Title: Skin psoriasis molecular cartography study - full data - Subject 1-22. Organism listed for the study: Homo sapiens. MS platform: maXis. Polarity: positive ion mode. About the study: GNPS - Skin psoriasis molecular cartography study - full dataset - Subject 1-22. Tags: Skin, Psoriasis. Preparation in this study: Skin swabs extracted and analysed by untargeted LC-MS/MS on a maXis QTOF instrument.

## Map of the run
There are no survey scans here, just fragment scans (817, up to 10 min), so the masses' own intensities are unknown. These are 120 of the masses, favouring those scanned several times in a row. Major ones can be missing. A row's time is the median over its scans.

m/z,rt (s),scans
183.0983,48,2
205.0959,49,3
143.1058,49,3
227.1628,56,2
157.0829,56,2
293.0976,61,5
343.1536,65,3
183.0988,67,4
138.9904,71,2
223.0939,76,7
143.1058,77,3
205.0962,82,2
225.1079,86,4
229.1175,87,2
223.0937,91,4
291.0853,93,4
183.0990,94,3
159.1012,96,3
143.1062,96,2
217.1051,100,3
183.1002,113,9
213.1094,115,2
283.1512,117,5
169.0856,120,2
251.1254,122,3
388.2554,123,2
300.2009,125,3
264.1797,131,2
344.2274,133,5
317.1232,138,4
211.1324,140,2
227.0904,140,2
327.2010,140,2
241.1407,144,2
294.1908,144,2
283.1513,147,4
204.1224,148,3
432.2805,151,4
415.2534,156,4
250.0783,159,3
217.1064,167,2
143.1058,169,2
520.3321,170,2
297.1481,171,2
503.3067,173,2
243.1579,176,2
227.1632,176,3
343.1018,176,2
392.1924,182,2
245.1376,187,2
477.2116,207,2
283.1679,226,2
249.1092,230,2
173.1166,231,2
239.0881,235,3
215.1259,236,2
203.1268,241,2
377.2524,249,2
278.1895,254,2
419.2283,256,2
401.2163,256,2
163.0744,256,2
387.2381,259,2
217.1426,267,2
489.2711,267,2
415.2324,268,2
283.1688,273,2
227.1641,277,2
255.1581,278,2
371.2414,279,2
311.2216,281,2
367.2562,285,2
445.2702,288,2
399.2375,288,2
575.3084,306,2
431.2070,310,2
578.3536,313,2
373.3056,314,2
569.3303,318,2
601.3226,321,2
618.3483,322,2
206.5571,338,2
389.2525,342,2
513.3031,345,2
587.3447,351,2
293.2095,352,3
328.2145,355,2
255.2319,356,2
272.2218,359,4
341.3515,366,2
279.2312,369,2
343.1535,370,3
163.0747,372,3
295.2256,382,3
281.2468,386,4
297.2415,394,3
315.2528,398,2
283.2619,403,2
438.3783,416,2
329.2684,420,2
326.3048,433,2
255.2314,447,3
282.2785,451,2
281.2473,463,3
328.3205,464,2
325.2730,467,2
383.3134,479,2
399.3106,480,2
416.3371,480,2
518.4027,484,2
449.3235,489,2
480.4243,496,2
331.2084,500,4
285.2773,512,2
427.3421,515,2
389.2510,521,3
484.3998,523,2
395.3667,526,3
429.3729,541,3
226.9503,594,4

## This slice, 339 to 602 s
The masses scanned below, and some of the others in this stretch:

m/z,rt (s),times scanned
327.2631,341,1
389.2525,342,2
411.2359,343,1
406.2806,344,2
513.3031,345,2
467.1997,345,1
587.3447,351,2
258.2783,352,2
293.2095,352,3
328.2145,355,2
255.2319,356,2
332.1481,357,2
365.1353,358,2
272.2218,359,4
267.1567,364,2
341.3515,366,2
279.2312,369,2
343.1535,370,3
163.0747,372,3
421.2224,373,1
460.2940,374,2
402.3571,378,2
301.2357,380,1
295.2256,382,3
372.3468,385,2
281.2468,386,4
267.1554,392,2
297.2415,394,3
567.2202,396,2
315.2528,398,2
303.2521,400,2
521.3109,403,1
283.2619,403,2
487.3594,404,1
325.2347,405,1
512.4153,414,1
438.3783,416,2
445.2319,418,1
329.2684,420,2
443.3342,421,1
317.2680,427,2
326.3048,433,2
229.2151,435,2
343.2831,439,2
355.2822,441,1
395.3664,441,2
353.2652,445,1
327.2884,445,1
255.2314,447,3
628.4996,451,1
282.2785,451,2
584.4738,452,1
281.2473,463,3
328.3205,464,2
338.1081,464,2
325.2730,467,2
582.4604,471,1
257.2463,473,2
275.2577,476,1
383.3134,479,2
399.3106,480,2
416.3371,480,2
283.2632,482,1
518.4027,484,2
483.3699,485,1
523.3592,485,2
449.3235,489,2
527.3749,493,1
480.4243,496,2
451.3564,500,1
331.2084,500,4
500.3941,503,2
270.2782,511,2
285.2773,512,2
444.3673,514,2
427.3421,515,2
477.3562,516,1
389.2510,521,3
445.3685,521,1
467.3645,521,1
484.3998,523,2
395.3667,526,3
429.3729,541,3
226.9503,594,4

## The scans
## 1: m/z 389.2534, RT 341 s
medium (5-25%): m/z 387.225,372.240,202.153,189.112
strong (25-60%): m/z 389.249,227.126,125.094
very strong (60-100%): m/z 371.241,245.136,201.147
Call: Best ion formula, uncertain: C20H37O7+.
Fragment ions: 189.112: C9H17O4+ | 201.147: C11H21O3+ (loss of C9H16O4) | 227.126: C12H19O4+ (loss of C8H18O3) | 245.136: C12H21O5+ (loss of C8H16O2) | 371.241: C20H35O6+ (loss of H2O) | 389.249: C20H37O7+ precursor

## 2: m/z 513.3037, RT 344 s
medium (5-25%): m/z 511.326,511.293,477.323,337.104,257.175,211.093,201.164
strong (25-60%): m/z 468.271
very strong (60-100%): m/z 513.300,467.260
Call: Neutral losses: HCl to 477.323, C2H6O to 467.260.

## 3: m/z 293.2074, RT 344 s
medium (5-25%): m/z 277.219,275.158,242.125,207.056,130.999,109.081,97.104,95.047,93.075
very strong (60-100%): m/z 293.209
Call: Best ion formula, uncertain: C16H30NaO3+. Another ion of the same compound would help confirm this.

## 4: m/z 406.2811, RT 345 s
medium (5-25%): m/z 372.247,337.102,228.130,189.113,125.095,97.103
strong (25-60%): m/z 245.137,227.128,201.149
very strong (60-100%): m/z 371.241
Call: Best ion formula, uncertain: C20H40NO7+.
Fragment ions: 125.095: C8H13O+ | 189.113: C12H15NO+• | 201.149: C11H21O3+ | 245.137: C12H21O5+ (loss of C8H19NO2) | 371.241: C20H35O6+ (loss of H2O + NH3)

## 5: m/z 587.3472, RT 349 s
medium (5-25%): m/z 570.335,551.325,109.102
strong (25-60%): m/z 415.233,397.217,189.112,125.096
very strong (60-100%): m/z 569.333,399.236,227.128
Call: Best ion formula, uncertain: C30H51O11+.
Fragment ions: 125.096: C8H13O+ | 189.112: C9H17O4+ | 227.128: C12H19O4+ | 399.236: C21H35O7+ (loss of C9H16O4) | 415.233: C21H35O8+ (loss of C9H16O3) | 569.333: C30H49O10+ (loss of H2O)

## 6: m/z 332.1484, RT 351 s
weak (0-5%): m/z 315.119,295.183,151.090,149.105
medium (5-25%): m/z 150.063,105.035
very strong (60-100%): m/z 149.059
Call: [M+NH4]+ of C18H18O5; best candidate, uncertain: Diethylene glycol dibenzoate, O=C(OCCOCCOC(=O)c1ccccc1)c1ccccc1. This scan alone may not settle the call. Estimated probability 0.69.
Fragment ions: 149.059: C9H9O2+ (loss of C9H13NO3)
Structure candidates for C18H18O5 [M+NH4]+, most likely first: Diethylene glycol dibenzoate, O=C(OCCOCCOC(=O)c1ccccc1)c1ccccc1: 69% | not listed: 31%

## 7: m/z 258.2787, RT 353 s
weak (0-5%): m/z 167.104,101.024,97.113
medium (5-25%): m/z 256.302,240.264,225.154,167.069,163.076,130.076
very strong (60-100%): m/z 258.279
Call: Best ion formula, uncertain: C16H36NO+.

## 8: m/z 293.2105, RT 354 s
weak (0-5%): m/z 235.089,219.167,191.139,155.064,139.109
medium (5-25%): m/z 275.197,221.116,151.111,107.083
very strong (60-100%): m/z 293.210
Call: Best ion formula, uncertain: C18H29O3+.

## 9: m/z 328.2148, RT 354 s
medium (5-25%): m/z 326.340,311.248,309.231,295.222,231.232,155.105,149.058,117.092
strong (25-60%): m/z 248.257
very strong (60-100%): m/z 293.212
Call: Neutral losses: SO3 to 248.257.

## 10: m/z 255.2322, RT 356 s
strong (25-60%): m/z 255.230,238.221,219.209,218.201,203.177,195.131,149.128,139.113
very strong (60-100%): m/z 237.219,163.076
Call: Best ion formula, uncertain: C16H31O2+. Some main peaks are unassigned, so the spectrum may be mixed.

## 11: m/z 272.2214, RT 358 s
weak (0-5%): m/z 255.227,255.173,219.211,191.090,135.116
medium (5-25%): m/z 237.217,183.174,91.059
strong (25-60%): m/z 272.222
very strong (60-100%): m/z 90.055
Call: Best ion formula, uncertain: C15H30NO3+. This scan alone may not settle the call. Estimated probability 0.84.
Fragment ions: 90.055: C3H8NO2+ (loss of C12H22O) | 183.174: C12H23O+ (loss of C3H7NO2) | 272.222: C15H30NO3+ precursor

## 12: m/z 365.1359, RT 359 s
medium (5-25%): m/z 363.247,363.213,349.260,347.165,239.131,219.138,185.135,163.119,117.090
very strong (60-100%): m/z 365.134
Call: Best ion formula, uncertain: C20H22NaO5+. This scan alone may not settle the call.

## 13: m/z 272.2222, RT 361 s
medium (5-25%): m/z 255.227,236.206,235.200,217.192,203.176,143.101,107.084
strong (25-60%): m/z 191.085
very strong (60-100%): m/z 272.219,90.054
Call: Ion C15H30NO3+, likely [M+H]+ of C15H29NO3; structure open.

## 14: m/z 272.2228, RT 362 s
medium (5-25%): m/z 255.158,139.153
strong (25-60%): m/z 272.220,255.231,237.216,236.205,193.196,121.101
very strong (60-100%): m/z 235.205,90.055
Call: Best ion formula, uncertain: C15H30NO3+.

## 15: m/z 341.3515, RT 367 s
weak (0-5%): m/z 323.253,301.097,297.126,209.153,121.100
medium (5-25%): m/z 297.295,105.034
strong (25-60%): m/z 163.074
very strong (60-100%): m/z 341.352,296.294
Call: Ion C21H45N2O+, likely [M+H]+ of C21H44N2O; structure open. This scan alone may not settle the call. Estimated probability 0.91.
Fragment ions: 121.100: C9H13+ | 296.294: C19H38NO+ (loss of C2H7N) | 341.352: C21H45N2O+ precursor
Structure candidates for C21H44N2O [M+H]+, most likely first: N-[3-(dimethylamino)propyl]hexadecanamide, CCCCCCCCCCCCCCCC(=O)NCCCN(C)C: 40% | N-[2-(dimethylamino)ethyl]heptadecanamide, CCCCCCCCCCCCCCCCC(=O)NCCN(C)C: 5% | not listed: 55%

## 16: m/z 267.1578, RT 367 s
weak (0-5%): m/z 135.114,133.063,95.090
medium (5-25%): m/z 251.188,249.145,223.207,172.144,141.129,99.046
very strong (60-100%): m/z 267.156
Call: Neutral losses: H2O to 249.145, C5H8O4 to 135.114.

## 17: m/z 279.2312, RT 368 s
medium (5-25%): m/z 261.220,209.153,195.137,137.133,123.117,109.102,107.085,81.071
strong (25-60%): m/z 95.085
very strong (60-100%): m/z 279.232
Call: The ion is C18H31O2+. Estimated probability 1.00.
Fragment ions: 95.085: C7H11+ (loss of C11H20O2) | 107.085: C8H11+ (loss of C10H20O2) | 109.102: C8H13+ (loss of C10H18O2) | 123.117: C9H15+ (loss of C9H16O2) | 137.133: C10H17+ (loss of C8H14O2) | 195.137: C12H19O2+ (loss of C6H12) | 209.153: C13H21O2+ (loss of C5H10) | 261.220: C18H29O+ (loss of H2O) | 279.232: C18H31O2+ precursor

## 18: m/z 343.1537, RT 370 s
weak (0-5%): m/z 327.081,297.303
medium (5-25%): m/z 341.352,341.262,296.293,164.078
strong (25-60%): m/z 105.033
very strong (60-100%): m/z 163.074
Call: Tentatively Di(propylene glycol) dibenzoate, CC(COCC(C)OC(=O)c1ccccc1)OC(=O)c1ccccc1 or a related isomer (C20H22O5, [M+H]+). This scan alone may not settle the call. Estimated probability 0.66.
Fragment ions: 105.033: C7H5O+ | 163.074: C10H11O2+ (loss of C10H12O3)
Structure candidates for C20H22O5 [M+H]+, most likely first: Di(propylene glycol) dibenzoate, CC(COCC(C)OC(=O)c1ccccc1)OC(=O)c1ccccc1: 33% | 2-(2-benzoyloxypropoxy)propyl benzoate, CC(COC(=O)c1ccccc1)OCC(C)OC(=O)c1ccccc1: 15% | 3-(3-benzoyloxypropoxy)propyl benzoate, O=C(OCCCOCCCOC(=O)c1ccccc1)c1ccccc1: 8% | 3-(2-benzoyloxypropoxy)propyl benzoate, CC(COCCCOC(=O)c1ccccc1)OC(=O)c1ccccc1: 4% | not listed: 40%

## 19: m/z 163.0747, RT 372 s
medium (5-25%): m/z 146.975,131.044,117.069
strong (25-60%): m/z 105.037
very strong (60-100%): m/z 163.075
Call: The ion is C10H11O2+. Possibly formed in the source.

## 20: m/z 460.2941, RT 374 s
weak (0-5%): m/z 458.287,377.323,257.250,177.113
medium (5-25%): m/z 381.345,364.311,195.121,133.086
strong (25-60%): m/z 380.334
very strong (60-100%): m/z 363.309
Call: Tentatively CCCCCCCCCCCCOCCOCCOCCOCCOS(=O)(=O)O or a related isomer (C20H42O8S, [M+NH4]+). Estimated probability 0.61.
Fragment ions: 133.086: C6H13O3+ | 363.309: C20H43O5+ (loss of H3NO3S)

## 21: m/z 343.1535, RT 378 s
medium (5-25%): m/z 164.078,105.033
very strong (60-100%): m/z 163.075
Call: [M+H]+ of C20H22O5; best candidate, uncertain: Di(propylene glycol) dibenzoate, CC(COCC(C)OC(=O)c1ccccc1)OC(=O)c1ccccc1. Estimated probability 0.61.
Fragment ions: 105.033: C7H5O+ | 163.075: C10H11O2+ (loss of C10H12O3)
Structure candidates for C20H22O5 [M+H]+, most likely first: Di(propylene glycol) dibenzoate, CC(COCC(C)OC(=O)c1ccccc1)OC(=O)c1ccccc1: 61% | 2-(2-benzoyloxypropoxy)propyl benzoate, CC(COC(=O)c1ccccc1)OCC(C)OC(=O)c1ccccc1: 11% | 3-(3-benzoyloxypropoxy)propyl benzoate, O=C(OCCCOCCCOC(=O)c1ccccc1)c1ccccc1: 10% | 2-(1-benzoyloxypropan-2-yloxy)propyl benzoate, CC(COC(=O)c1ccccc1)OC(C)COC(=O)c1ccccc1: 9% | not listed: 9%

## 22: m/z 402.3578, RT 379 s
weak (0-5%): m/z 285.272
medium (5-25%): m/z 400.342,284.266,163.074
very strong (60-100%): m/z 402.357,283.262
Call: Tentatively 2-hexadecanoyloxyethyl-bis(2-hydroxyethyl)-methylazanium, CCCCCCCCCCCCCCCC(=O)OCC[N+](C)(CCO)CCO or a related isomer (C23H48NO4, [M]+). Estimated probability 0.70.
Fragment ions: 283.262: C18H35O2+ (loss of C5H13NO2) | 402.357: C23H48NO4+ precursor

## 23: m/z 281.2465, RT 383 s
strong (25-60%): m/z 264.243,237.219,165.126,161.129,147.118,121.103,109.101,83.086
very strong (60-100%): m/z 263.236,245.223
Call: The ion is C18H33O2+.

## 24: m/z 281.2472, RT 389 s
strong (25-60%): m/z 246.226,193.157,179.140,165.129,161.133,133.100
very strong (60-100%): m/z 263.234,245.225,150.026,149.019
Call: The ion is C18H33O2+. This scan alone may not settle the call.

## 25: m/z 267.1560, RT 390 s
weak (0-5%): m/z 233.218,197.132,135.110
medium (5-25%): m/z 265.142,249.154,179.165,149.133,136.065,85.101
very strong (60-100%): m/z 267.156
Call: Small ions: 85.101 C6H13+.

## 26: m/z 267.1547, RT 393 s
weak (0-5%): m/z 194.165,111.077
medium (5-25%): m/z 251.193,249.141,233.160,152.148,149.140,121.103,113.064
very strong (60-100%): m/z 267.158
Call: Small ions: 149.140 C5H17N4O+.

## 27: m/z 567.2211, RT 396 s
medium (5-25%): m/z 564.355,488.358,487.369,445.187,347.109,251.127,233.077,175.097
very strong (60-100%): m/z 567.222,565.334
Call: Best ion formula, uncertain: C29H36NaO10+. This scan alone may not settle the call.

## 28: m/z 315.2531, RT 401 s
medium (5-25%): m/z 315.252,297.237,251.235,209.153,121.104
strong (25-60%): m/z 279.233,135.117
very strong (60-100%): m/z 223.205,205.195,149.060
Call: The ion is C18H35O4+.

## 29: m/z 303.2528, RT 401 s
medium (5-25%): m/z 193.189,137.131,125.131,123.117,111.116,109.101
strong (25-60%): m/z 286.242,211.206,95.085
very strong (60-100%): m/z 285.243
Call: A weak lead: MG 14:0, C17H34O4, [M+H]+. Estimated probability 0.58.
Fragment ions: 95.085: C7H11+ | 109.101: C8H13+ | 111.116: C8H15+ (loss of C9H20O4) | 123.117: C9H15+ | 125.131: C9H17+ (loss of C8H18O4) | 137.131: C10H17+ | 211.206: C14H27O+ (loss of C3H8O3) | 285.243: C17H33O3+ (loss of H2O)

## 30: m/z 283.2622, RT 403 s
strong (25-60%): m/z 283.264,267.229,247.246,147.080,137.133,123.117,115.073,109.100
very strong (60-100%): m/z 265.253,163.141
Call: The ion is C18H35O2+. Possibly formed in the source.

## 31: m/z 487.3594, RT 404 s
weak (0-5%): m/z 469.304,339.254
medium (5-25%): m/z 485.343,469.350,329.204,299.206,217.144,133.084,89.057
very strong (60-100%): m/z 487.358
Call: Best ion formula, uncertain: C25H52NaO7+. Another ion of the same compound would help confirm this.

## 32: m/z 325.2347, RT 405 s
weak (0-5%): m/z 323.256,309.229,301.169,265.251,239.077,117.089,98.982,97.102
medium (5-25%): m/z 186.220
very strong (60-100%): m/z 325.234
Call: Comes out with scan 29, and the two masses fit one molecule, C17H34O4, as [M+H]+ there and [M+Na]+ here. That would make the ion C17H34NaO4+.

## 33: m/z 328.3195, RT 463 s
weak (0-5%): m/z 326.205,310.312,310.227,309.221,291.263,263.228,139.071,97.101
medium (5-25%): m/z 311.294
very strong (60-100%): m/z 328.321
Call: The ion is C20H42NO2+.

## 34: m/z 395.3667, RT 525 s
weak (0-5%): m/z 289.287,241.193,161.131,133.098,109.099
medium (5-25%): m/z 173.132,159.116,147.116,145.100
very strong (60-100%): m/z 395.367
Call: The ion is C29H47+. This scan alone may not settle the call. Estimated probability 0.93.
Fragment ions: 145.100: C11H13+ | 147.116: C11H15+ | 159.116: C12H15+ | 161.131: C12H17+ | 173.132: C13H17+ | 241.193: C18H25+ (loss of C11H22) | 289.287: C21H37+ (loss of C8H10) | 395.367: C29H47+ precursor

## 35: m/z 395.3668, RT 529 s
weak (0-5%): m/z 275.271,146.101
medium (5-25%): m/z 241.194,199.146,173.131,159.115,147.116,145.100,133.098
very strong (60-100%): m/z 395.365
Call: The ion is C29H47+.

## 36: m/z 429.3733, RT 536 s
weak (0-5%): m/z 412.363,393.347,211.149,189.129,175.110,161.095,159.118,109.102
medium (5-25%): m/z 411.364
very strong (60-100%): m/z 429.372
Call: The ion is C29H49O2+. This scan alone may not settle the call.

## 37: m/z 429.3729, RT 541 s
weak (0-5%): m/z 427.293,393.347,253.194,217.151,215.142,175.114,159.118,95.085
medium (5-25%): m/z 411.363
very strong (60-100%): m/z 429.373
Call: The ion is C29H49O2+.

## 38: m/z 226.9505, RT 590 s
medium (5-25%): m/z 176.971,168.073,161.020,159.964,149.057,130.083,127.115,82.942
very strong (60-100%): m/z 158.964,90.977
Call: Likely salt cluster ion. This scan alone may not settle the call. Estimated probability 0.95.

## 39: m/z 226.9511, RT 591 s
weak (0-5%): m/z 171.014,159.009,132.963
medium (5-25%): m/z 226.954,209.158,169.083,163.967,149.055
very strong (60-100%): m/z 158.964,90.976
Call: Likely salt cluster ion. Estimated probability 0.80.

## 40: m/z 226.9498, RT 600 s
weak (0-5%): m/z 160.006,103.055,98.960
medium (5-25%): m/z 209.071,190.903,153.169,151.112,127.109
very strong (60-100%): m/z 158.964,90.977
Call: Likely salt cluster ion. This scan alone may not settle the call. Estimated probability 0.92.

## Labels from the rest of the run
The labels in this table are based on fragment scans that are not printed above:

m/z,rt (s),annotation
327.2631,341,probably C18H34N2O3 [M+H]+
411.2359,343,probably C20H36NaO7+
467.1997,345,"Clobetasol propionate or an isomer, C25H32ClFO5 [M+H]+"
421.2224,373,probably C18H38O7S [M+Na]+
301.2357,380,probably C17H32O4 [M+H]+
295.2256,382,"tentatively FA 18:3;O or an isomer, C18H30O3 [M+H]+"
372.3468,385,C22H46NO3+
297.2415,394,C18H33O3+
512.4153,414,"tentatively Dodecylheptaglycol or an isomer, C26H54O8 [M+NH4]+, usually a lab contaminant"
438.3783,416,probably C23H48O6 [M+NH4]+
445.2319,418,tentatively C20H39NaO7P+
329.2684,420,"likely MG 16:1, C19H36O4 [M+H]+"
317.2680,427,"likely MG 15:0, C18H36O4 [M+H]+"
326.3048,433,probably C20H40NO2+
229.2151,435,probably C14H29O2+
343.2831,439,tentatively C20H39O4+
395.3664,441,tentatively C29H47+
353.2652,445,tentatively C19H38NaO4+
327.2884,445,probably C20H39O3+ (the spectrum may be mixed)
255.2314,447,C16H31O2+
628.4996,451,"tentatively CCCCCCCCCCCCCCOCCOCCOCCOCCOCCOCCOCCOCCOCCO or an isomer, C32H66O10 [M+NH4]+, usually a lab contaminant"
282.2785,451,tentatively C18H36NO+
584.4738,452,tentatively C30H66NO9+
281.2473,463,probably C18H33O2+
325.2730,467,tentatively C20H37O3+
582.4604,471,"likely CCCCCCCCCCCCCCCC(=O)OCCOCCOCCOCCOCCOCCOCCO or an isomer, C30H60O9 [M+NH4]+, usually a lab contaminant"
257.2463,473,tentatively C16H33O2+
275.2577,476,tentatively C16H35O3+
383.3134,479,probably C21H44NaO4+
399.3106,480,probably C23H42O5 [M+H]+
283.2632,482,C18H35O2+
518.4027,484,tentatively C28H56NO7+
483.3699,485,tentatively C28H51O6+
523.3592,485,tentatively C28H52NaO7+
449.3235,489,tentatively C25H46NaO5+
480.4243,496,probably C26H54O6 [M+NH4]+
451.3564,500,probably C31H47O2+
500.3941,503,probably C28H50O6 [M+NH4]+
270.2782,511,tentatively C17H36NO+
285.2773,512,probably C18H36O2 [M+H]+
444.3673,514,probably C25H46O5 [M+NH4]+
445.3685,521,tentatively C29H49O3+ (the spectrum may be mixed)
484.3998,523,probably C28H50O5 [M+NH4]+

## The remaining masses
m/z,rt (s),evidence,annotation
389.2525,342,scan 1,tentatively C20H37O7+
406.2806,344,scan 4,tentatively C20H40NO7+
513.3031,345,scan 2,not assigned
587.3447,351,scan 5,tentatively C30H51O11+
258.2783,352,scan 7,tentatively C16H36NO+
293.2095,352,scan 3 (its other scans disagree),tentatively C16H30NaO3+
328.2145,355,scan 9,not assigned
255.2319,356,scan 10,tentatively C16H31O2+ (the spectrum may be mixed)
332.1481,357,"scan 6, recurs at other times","tentatively Diethylene glycol dibenzoate, C18H18O5 [M+NH4]+, usually a lab contaminant (perhaps background, or a peak's tail)"
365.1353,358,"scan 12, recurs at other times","tentatively C20H22NaO5+ (perhaps background, or a peak's tail)"
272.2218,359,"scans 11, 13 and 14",probably C15H29NO3 [M+H]+
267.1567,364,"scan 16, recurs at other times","not assigned (perhaps background, or a peak's tail)"
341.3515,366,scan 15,probably C21H44N2O [M+H]+
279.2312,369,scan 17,C18H31O2+
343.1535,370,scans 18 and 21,"tentatively Di(propylene glycol) dibenzoate or an isomer, C20H22O5 [M+H]+, usually a lab contaminant"
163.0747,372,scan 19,probably C10H11O2+
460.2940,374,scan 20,"tentatively CCCCCCCCCCCCOCCOCCOCCOCCOS(=O)(=O)O or an isomer, C20H42O8S [M+NH4]+, usually a lab contaminant"
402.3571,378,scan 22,"tentatively 2-hexadecanoyloxyethyl-bis(2-hydroxyethyl)-methylazanium or an isomer, C23H48NO4 [M]+, usually a lab contaminant"
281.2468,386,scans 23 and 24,probably C18H33O2+
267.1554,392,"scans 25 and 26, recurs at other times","not assigned (perhaps background, or a peak's tail)"
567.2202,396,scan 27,tentatively C29H36NaO10+
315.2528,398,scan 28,probably C18H35O4+
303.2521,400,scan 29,"tentatively MG 14:0, C17H34O4 [M+H]+"
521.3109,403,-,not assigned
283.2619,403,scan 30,probably C18H35O2+
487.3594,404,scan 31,tentatively C25H52NaO7+
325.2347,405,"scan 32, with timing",probably [M+Na]+ of the molecule that gives 303.2521 (tentatively MG 14:0)
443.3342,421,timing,probably [M+Na]+ of the molecule that gives 438.3783 (C23H48O6)
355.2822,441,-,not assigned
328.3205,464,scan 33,probably C20H42NO2+
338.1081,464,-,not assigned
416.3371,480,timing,probably [M+NH4]+ of the molecule that gives 399.3106 (C23H42O5)
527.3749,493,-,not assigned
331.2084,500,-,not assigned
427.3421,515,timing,probably [M+H]+ of the molecule that gives 444.3673 (C25H46O5)
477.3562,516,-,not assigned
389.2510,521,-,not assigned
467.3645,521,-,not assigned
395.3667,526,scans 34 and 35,probably C29H47+
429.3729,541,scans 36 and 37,probably C29H49O2+
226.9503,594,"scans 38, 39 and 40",probably a salt cluster ion

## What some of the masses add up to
- At 400 s, 2 masses probably come from one molecule, tentatively MG 14:0 (C17H34O4): 303.2521 [M+H]+ and 325.2347 [M+Na]+.
- At 416 s, 2 masses probably come from one molecule, C23H48O6: 438.3783 [M+NH4]+ and 443.3342 [M+Na]+.
- At 480 s, 2 masses probably come from one molecule, C23H42O5: 399.3106 [M+H]+ and 416.3371 [M+NH4]+.
- At 514 s, 2 masses probably come from one molecule, C25H46O5: 444.3673 [M+NH4]+ and 427.3421 [M+H]+.